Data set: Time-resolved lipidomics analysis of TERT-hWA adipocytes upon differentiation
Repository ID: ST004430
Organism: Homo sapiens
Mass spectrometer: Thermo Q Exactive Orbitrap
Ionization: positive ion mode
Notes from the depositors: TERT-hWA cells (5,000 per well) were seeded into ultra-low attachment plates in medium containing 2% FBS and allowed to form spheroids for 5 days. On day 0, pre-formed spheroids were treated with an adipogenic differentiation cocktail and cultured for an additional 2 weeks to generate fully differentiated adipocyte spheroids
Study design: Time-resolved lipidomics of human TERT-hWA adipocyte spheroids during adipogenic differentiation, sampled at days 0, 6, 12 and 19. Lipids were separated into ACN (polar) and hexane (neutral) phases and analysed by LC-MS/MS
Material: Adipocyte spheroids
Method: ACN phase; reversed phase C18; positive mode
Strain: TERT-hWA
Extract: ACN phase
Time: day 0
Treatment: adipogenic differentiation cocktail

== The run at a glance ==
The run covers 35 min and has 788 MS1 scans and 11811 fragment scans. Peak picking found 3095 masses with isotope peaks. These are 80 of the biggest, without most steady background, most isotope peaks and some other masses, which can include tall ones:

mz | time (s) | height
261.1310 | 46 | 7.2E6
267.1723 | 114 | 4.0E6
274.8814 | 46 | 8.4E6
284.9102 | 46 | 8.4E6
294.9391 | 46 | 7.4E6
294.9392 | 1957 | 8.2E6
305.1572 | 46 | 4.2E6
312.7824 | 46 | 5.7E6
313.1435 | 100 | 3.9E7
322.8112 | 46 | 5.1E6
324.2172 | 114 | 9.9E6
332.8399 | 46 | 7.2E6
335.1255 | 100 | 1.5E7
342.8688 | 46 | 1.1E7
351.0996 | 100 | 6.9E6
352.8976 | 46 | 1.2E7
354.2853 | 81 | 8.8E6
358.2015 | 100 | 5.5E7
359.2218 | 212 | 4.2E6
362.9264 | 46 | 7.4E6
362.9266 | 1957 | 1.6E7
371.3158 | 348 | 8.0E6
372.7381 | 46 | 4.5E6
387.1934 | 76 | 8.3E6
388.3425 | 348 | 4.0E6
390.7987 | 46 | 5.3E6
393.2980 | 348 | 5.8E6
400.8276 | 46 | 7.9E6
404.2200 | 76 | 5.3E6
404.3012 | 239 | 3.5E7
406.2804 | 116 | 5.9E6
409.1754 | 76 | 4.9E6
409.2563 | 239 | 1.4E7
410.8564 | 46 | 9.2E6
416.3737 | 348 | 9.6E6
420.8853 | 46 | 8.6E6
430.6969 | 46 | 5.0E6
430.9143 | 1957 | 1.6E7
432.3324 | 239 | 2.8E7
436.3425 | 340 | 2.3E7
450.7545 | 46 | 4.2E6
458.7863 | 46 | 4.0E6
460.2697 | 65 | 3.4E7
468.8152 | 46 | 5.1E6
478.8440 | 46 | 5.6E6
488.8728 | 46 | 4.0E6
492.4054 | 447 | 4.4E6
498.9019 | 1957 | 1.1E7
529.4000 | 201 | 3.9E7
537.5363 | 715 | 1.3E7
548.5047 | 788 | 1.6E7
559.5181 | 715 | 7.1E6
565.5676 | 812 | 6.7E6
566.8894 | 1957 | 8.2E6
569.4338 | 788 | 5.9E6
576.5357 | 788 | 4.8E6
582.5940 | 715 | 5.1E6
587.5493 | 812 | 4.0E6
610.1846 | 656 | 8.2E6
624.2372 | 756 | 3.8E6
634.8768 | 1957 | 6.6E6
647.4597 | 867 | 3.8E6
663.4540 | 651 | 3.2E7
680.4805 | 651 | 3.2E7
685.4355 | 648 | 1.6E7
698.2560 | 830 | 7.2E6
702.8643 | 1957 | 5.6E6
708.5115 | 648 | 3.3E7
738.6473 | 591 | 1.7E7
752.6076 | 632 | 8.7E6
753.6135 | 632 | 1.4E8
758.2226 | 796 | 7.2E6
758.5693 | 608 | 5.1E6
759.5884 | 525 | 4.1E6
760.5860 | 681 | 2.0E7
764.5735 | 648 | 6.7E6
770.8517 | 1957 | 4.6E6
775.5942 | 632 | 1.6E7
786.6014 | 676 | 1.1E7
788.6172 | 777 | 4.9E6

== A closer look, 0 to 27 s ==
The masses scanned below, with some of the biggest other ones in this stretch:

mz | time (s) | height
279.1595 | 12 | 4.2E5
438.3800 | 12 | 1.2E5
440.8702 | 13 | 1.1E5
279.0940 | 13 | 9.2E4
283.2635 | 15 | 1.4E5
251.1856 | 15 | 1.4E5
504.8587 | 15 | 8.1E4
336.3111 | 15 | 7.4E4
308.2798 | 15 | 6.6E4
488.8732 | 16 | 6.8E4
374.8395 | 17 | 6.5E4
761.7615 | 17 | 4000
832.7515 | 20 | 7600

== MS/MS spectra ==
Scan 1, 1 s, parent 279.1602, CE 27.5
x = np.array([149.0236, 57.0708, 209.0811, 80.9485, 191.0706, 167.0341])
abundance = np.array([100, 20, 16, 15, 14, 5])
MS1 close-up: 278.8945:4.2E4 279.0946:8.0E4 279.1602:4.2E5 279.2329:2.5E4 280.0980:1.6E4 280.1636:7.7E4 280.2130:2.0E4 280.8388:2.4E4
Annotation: Ion C16H23O4+, likely [M+H]+ of C16H22O4; structure open.
Possible structures for C16H22O4 [M+H]+ (probability):
6% 2-O-pentan-2-yl 1-O-propyl benzene-1,2-dicarboxylate, CCCOC(=O)c1ccccc1C(=O)OC(C)CCC
4% Dibutyl phthalate, CCCCOC(=O)c1ccccc1C(=O)OCCCC
3% Diisobutyl phthalate, CC(C)COC(=O)c1ccccc1C(=O)OCC(C)C
87% none of these
Annotated peaks:
m/z 209.0811 C11H13O4+ (loss of C5H10)
m/z 191.0706 C11H11O3+ (loss of C5H12O)
m/z 167.0341 C8H7O4+
m/z 149.0236 C8H5O3+
m/z 57.0708 C4H9+

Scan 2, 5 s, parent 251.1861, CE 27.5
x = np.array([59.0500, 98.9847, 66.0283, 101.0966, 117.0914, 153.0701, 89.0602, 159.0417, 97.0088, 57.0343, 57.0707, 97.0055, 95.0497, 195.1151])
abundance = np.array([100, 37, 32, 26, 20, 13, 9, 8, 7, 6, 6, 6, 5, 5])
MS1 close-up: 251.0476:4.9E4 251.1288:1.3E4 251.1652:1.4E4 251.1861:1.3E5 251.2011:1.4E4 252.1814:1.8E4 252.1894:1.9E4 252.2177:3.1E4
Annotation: Ion C12H27O5+, likely [M+H]+ of C12H26O5; structure open.
Possible structures for C12H26O5 [M+H]+ (probability):
31% Tetrapropylene glycol, CC(O)COC(C)COC(C)COC(C)CO
6% 1-[2-[2-(2-hydroxypropoxy)propoxy]propoxy]propan-2-ol, CC(O)COCC(C)OCC(C)OCC(C)O
5% 3-[3-[3-(3-hydroxypropoxy)propoxy]propoxy]propan-1-ol, OCCCOCCCOCCCOCCCO
3% CC(O)COC(C)COCC(C)OCC(C)O
55% none of these
Annotated peaks:
m/z 117.0914 C6H13O2+
m/z 101.0966 C6H13O+
m/z 95.0497 C6H7O+
m/z 89.0602 C4H9O2+
m/z 59.0500 C3H7O+
m/z 57.0707 C4H9+
m/z 57.0343 C3H5O+

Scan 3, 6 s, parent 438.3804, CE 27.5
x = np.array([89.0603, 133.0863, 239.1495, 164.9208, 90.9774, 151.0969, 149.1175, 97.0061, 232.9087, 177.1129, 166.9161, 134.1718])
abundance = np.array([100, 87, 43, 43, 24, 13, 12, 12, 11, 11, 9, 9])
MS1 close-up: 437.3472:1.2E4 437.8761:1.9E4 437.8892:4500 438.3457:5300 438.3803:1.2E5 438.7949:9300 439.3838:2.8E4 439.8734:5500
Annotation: Ion C23H52NO6+, likely [M+NH4]+ of C23H48O6; structure open. Class: Organooxygen compounds.
Possible structures for C23H48O6 [M+NH4]+ (probability):
31% 2-[2-[2-[2-(2-tridecoxyethoxy)ethoxy]ethoxy]ethoxy]ethanol, CCCCCCCCCCCCCOCCOCCOCCOCCOCCO
5% CCCCCCCCCCCC(C)OCCOCCOCCOCCOCCO (in silico)
64% none of these
Annotated peaks:
m/z 239.1495 C10H23O6+
m/z 151.0969 C6H15O4+
m/z 149.1175 C7H17O3+

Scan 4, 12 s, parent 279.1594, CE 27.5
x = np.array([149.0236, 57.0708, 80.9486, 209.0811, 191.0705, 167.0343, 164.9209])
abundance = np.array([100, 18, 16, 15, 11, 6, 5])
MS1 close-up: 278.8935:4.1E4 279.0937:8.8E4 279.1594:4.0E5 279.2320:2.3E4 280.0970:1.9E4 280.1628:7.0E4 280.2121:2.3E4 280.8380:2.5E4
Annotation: Ion C16H23O4+, likely [M+H]+ of C16H22O4; structure open.
Possible structures for C16H22O4 [M+H]+ (probability):
6% 2-O-pentan-2-yl 1-O-propyl benzene-1,2-dicarboxylate, CCCOC(=O)c1ccccc1C(=O)OC(C)CCC
4% Dibutyl phthalate, CCCCOC(=O)c1ccccc1C(=O)OCCCC
3% Diisobutyl phthalate, CC(C)COC(=O)c1ccccc1C(=O)OCC(C)C
87% none of these
Annotated peaks:
m/z 209.0811 C11H13O4+ (loss of C5H10)
m/z 191.0705 C11H11O3+ (loss of C5H12O)
m/z 167.0343 C8H7O4+
m/z 149.0236 C8H5O3+
m/z 57.0708 C4H9+

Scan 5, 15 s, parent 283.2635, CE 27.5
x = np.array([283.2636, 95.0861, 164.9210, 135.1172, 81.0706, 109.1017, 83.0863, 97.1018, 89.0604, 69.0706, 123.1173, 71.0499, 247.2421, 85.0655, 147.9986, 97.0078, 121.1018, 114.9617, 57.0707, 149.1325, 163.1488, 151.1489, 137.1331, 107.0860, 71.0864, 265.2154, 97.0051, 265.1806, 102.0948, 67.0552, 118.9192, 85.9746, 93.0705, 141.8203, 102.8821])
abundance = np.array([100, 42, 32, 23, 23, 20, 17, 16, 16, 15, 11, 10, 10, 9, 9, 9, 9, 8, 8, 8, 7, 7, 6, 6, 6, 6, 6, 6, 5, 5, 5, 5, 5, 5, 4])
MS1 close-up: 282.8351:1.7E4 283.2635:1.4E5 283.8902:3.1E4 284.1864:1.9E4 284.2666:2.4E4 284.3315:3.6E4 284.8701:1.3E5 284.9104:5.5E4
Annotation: Ion C18H35O2+, likely [M+H]+ of C18H34O2; structure open.
Annotated peaks:
m/z 283.2636 C18H35O2+ precursor
m/z 247.2421 C18H31+ (loss of 2 H2O)
m/z 151.1489 C11H19+
m/z 149.1325 C11H17+
m/z 137.1331 C10H17+
m/z 135.1172 C10H15+
m/z 123.1173 C9H15+
m/z 121.1018 C9H13+
m/z 109.1017 C8H13+
m/z 107.0860 C8H11+
m/z 97.1018 C7H13+
m/z 95.0861 C7H11+
m/z 93.0705 C7H9+
m/z 85.0655 C5H9O+
m/z 83.0863 C6H11+
m/z 81.0706 C6H9+
m/z 71.0864 C5H11+
m/z 71.0499 C4H7O+
m/z 69.0706 C5H9+
m/z 67.0552 C5H7+
m/z 57.0707 C4H9+

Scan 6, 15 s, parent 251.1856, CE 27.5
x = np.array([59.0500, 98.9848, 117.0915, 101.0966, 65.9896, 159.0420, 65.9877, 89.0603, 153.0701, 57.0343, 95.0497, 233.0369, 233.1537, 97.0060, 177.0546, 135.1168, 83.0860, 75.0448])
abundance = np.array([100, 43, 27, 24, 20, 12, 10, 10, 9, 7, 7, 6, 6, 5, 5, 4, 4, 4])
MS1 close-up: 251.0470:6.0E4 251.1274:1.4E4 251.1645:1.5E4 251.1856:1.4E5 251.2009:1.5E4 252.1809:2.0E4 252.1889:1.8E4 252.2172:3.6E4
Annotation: Ion C12H27O5+, likely [M+H]+ of C12H26O5; structure open.
Possible structures for C12H26O5 [M+H]+ (probability):
31% Tetrapropylene glycol, CC(O)COC(C)COC(C)COC(C)CO
6% 1-[2-[2-(2-hydroxypropoxy)propoxy]propoxy]propan-2-ol, CC(O)COCC(C)OCC(C)OCC(C)O
5% 3-[3-[3-(3-hydroxypropoxy)propoxy]propoxy]propan-1-ol, OCCCOCCCOCCCOCCCO
3% CC(O)COC(C)COCC(C)OCC(C)O
55% none of these
Annotated peaks:
m/z 135.1168 C10H15+
m/z 117.0915 C6H13O2+
m/z 101.0966 C6H13O+
m/z 95.0497 C6H7O+
m/z 89.0603 C4H9O2+
m/z 83.0860 C6H11+
m/z 75.0448 C3H7O2+
m/z 59.0500 C3H7O+
m/z 57.0343 C3H5O+

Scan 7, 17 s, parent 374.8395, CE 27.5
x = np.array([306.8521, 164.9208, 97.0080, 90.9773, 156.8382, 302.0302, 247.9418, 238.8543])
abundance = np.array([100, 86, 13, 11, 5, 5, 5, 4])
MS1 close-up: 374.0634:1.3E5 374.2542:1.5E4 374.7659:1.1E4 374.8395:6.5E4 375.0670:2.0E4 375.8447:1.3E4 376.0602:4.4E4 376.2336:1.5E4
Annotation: Likely inorganic or metal-containing ion.

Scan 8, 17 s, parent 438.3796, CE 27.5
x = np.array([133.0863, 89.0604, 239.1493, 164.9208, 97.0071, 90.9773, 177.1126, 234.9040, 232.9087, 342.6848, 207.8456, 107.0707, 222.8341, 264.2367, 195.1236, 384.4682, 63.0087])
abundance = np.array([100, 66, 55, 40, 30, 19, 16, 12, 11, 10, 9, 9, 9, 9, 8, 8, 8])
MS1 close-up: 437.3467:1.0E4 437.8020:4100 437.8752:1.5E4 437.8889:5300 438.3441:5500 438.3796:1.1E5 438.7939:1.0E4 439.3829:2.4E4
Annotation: Ion C23H52NO6+, likely [M+NH4]+ of C23H48O6; structure open.
Possible structures for C23H48O6 [M+NH4]+ (probability):
14% 2-[2-[2-[2-(2-tridecoxyethoxy)ethoxy]ethoxy]ethoxy]ethanol, CCCCCCCCCCCCCOCCOCCOCCOCCOCCO
8% CCCCCCCCCCCC(C)OCCOCCOCCOCCOCCO (in silico)
78% none of these
Annotated peaks:
m/z 239.1493 C10H23O6+
m/z 195.1236 C8H19O5+
m/z 107.0707 C4H11O3+
m/z 63.0087 CH3O3+

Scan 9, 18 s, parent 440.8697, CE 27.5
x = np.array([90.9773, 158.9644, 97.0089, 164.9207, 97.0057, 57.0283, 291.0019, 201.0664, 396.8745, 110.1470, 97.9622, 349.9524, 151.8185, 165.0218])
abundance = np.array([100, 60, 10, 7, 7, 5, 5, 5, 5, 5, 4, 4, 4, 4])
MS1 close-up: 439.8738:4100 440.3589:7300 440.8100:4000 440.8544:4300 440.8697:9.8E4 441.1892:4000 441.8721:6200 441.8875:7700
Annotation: Likely inorganic or metal-containing ion.

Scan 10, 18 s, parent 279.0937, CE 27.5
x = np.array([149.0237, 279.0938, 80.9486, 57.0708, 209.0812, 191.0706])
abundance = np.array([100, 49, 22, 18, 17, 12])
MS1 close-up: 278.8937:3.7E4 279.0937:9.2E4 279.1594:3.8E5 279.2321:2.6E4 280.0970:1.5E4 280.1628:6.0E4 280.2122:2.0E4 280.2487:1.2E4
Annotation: Best ion formula, uncertain: C18H16OP+. The call may need more than this one scan. Some main peaks are unassigned, so the spectrum may be mixed. The spectrum may be mixed.

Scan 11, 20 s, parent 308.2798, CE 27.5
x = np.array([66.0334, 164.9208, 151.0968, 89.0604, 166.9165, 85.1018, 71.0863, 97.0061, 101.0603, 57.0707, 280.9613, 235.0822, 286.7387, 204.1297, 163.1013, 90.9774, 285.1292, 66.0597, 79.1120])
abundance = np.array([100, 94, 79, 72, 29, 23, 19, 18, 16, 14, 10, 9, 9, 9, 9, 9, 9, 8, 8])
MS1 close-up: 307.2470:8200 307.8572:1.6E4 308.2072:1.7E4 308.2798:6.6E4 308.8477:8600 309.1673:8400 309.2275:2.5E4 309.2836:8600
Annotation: Composition C16H38NO4+; not identified further.
Annotated peaks:
m/z 151.0968 C6H15O4+
m/z 101.0603 C5H9O2+
m/z 85.1018 C6H13+
m/z 71.0863 C5H11+
m/z 57.0707 C4H9+

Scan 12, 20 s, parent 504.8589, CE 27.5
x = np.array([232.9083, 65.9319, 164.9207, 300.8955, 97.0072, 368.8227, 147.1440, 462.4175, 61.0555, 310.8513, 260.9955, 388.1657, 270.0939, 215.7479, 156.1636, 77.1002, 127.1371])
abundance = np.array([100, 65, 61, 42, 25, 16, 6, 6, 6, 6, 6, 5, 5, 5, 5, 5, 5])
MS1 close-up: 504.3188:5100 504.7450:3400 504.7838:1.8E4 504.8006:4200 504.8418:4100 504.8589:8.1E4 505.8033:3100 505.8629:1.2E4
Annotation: Likely inorganic or metal-containing ion.

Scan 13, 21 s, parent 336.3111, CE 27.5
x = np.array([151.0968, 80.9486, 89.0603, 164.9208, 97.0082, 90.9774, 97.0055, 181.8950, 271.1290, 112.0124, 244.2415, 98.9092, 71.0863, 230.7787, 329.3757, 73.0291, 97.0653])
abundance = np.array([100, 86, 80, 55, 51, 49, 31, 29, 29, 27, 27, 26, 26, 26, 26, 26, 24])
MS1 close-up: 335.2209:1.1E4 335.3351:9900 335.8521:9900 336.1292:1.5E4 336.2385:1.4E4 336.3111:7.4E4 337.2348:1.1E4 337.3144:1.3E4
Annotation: Composition C18H42NO4+; not identified further. A better scan would help confirm this. Some main peaks are unassigned, so the spectrum may be mixed.

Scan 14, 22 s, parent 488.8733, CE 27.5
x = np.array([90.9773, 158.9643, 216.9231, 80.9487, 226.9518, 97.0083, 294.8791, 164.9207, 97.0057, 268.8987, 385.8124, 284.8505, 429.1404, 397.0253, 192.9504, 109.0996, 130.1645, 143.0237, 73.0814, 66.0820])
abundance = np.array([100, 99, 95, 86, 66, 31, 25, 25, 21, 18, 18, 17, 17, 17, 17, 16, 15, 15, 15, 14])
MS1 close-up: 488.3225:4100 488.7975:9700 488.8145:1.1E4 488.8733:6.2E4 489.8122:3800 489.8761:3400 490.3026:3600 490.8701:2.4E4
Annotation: Likely inorganic or metal-containing ion.

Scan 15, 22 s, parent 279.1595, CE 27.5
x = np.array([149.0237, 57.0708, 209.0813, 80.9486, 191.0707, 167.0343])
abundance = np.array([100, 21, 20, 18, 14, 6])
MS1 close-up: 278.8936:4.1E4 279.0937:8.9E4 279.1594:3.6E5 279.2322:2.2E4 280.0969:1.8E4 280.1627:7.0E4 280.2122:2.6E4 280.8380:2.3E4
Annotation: Ion C16H23O4+, likely [M+H]+ of C16H22O4; structure open.
Possible structures for C16H22O4 [M+H]+ (probability):
6% 2-O-pentan-2-yl 1-O-propyl benzene-1,2-dicarboxylate, CCCOC(=O)c1ccccc1C(=O)OC(C)CCC
4% Dibutyl phthalate, CCCCOC(=O)c1ccccc1C(=O)OCCCC
3% Diisobutyl phthalate, CC(C)COC(=O)c1ccccc1C(=O)OCC(C)C
87% none of these
Annotated peaks:
m/z 209.0813 C11H13O4+ (loss of C5H10)
m/z 191.0707 C11H11O3+ (loss of C5H12O)
m/z 167.0343 C8H7O4+
m/z 149.0237 C8H5O3+
m/z 57.0708 C4H9+

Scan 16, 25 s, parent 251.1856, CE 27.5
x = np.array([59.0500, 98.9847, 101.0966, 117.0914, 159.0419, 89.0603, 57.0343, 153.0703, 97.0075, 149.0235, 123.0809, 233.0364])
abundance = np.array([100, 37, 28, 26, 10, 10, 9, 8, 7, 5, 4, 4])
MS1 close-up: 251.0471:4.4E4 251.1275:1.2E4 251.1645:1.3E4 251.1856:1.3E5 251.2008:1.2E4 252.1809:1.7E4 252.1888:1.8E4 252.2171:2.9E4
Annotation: Ion C12H27O5+, likely [M+H]+ of C12H26O5; structure open. Class: Organooxygen compounds.
Possible structures for C12H26O5 [M+H]+ (probability):
31% Tetrapropylene glycol, CC(O)COC(C)COC(C)COC(C)CO
6% 1-[2-[2-(2-hydroxypropoxy)propoxy]propoxy]propan-2-ol, CC(O)COCC(C)OCC(C)OCC(C)O
5% 3-[3-[3-(3-hydroxypropoxy)propoxy]propoxy]propan-1-ol, OCCCOCCCOCCCOCCCO
3% CC(O)COC(C)COCC(C)OCC(C)O
55% none of these
Annotated peaks:
m/z 123.0809 C8H11O+
m/z 117.0914 C6H13O2+
m/z 101.0966 C6H13O+
m/z 89.0603 C4H9O2+
m/z 59.0500 C3H7O+
m/z 57.0343 C3H5O+

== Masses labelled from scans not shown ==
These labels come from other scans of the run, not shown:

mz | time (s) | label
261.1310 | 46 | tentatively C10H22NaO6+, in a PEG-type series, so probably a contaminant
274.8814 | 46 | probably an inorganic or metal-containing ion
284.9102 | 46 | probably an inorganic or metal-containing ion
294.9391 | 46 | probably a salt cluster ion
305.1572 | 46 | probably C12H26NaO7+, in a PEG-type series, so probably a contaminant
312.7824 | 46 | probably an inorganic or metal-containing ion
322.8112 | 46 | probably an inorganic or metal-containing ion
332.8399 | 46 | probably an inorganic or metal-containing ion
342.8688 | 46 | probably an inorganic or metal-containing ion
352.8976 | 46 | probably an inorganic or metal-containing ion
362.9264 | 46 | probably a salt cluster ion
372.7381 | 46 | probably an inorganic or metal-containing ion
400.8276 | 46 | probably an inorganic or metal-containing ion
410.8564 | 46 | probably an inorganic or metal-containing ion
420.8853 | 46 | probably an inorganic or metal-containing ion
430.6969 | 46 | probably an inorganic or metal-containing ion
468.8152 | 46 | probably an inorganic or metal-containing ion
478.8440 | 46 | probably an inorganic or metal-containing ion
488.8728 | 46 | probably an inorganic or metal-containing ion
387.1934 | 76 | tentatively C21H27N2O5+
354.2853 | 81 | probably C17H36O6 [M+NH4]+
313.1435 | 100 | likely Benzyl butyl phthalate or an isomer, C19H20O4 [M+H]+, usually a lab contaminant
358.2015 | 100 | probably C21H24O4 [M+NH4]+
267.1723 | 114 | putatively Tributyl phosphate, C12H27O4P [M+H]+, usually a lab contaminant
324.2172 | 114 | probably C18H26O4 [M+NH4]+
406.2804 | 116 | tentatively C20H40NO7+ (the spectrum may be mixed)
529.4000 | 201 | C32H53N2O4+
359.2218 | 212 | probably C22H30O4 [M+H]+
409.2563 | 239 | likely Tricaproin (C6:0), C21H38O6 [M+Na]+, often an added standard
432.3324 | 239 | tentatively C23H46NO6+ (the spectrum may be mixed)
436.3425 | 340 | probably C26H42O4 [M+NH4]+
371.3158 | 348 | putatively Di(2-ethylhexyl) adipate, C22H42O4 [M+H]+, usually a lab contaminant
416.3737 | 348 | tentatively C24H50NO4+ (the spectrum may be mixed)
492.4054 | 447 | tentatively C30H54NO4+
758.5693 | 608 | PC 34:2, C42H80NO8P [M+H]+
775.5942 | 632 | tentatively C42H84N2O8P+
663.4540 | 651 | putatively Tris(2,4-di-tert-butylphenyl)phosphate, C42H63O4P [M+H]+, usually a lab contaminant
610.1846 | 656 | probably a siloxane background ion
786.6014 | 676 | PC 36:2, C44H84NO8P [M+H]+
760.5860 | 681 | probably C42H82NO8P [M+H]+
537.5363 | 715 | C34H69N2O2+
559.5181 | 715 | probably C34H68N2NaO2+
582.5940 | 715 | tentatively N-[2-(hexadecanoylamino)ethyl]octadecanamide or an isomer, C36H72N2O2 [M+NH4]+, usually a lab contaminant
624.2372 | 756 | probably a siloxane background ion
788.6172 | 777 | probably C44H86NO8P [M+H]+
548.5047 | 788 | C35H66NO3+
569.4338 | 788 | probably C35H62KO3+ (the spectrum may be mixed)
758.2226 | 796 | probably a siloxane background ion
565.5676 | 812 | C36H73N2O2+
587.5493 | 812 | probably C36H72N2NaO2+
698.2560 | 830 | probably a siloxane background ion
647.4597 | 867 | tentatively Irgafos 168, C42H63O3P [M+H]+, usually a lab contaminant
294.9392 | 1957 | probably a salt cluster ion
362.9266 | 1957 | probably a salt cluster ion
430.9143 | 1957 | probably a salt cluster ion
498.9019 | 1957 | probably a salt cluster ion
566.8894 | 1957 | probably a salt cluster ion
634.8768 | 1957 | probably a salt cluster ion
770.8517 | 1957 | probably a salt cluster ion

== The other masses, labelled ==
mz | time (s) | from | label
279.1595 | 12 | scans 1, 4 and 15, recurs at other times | probably C16H22O4 [M+H]+ (perhaps background, or a peak's tail)
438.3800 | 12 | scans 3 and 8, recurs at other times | probably C23H48O6 [M+NH4]+ (perhaps background, or a peak's tail)
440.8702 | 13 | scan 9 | probably an inorganic or metal-containing ion
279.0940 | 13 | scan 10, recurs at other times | tentatively C18H16OP+ (the spectrum may be mixed) (perhaps background, or a peak's tail)
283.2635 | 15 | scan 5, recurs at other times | probably C18H34O2 [M+H]+ (perhaps background, or a peak's tail)
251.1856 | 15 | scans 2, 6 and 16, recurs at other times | probably C12H26O5 [M+H]+ (perhaps background, or a peak's tail)
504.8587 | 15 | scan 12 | probably an inorganic or metal-containing ion
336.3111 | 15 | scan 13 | probably C18H42NO4+ (the spectrum may be mixed)
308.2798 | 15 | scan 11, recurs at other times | C16H38NO4+ (perhaps background, or a peak's tail)
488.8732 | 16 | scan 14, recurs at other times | probably an inorganic or metal-containing ion (perhaps background, or a peak's tail)
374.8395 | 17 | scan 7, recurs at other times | probably an inorganic or metal-containing ion (perhaps background, or a peak's tail)
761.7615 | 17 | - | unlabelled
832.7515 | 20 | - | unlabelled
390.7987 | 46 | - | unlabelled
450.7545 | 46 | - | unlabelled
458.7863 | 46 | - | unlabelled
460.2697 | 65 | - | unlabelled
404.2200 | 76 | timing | probably [M+NH4]+ of the molecule that gives 387.1934 (tentatively C21H26N2O5)
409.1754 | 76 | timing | probably [M+Na]+ of the molecule that gives 387.1934 (tentatively C21H26N2O5)
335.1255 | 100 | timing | probably [M+Na]+ of the molecule that gives 313.1435 (likely Benzyl butyl phthalate or an isomer), usually a lab contaminant
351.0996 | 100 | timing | probably [M+K]+ of the molecule that gives 313.1435 (likely Benzyl butyl phthalate or an isomer), usually a lab contaminant
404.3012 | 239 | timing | probably [M+NH4]+ of the molecule that gives 409.2563 (likely Tricaproin (C6:0)), often an added standard
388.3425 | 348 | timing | probably [M+NH4]+ of the molecule that gives 371.3158 (putatively Di(2-ethylhexyl) adipate), usually a lab contaminant
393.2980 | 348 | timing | probably [M+Na]+ of the molecule that gives 371.3158 (putatively Di(2-ethylhexyl) adipate), usually a lab contaminant
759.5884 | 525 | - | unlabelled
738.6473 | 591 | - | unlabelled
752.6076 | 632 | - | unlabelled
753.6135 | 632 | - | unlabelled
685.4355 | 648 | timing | probably [M+Na]+ of the molecule that gives 663.4540 (putatively Tris(2,4-di-tert-butylphenyl)phosphate), usually a lab contaminant
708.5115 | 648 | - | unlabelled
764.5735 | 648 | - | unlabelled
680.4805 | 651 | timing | probably [M+NH4]+ of the molecule that gives 663.4540 (putatively Tris(2,4-di-tert-butylphenyl)phosphate), usually a lab contaminant
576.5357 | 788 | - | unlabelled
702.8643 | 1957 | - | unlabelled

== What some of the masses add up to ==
- At 76 s, 3 masses probably come from one molecule, C21H26N2O5: 387.1934 [M+H]+, 409.1754 [M+Na]+ and 404.2200 [M+NH4]+.
- At 100 s, 3 masses probably come from one molecule, likely Benzyl butyl phthalate or an isomer (C19H20O4), usually a lab contaminant: 313.1435 [M+H]+, 335.1255 [M+Na]+ and 351.0996 [M+K]+.
- At 239 s, 2 masses probably come from one molecule, likely Tricaproin (C6:0) (C21H38O6), often an added standard: 409.2563 [M+Na]+ and 404.3012 [M+NH4]+.
- At 348 s, 3 masses probably come from one molecule, putatively Di(2-ethylhexyl) adipate (C22H42O4), usually a lab contaminant: 371.3158 [M+H]+, 393.2980 [M+Na]+ and 388.3425 [M+NH4]+.
- At 651 s, 3 masses probably come from one molecule, putatively Tris(2,4-di-tert-butylphenyl)phosphate (C42H63O4P), usually a lab contaminant: 663.4540 [M+H]+, 685.4355 [M+Na]+ and 680.4805 [M+NH4]+.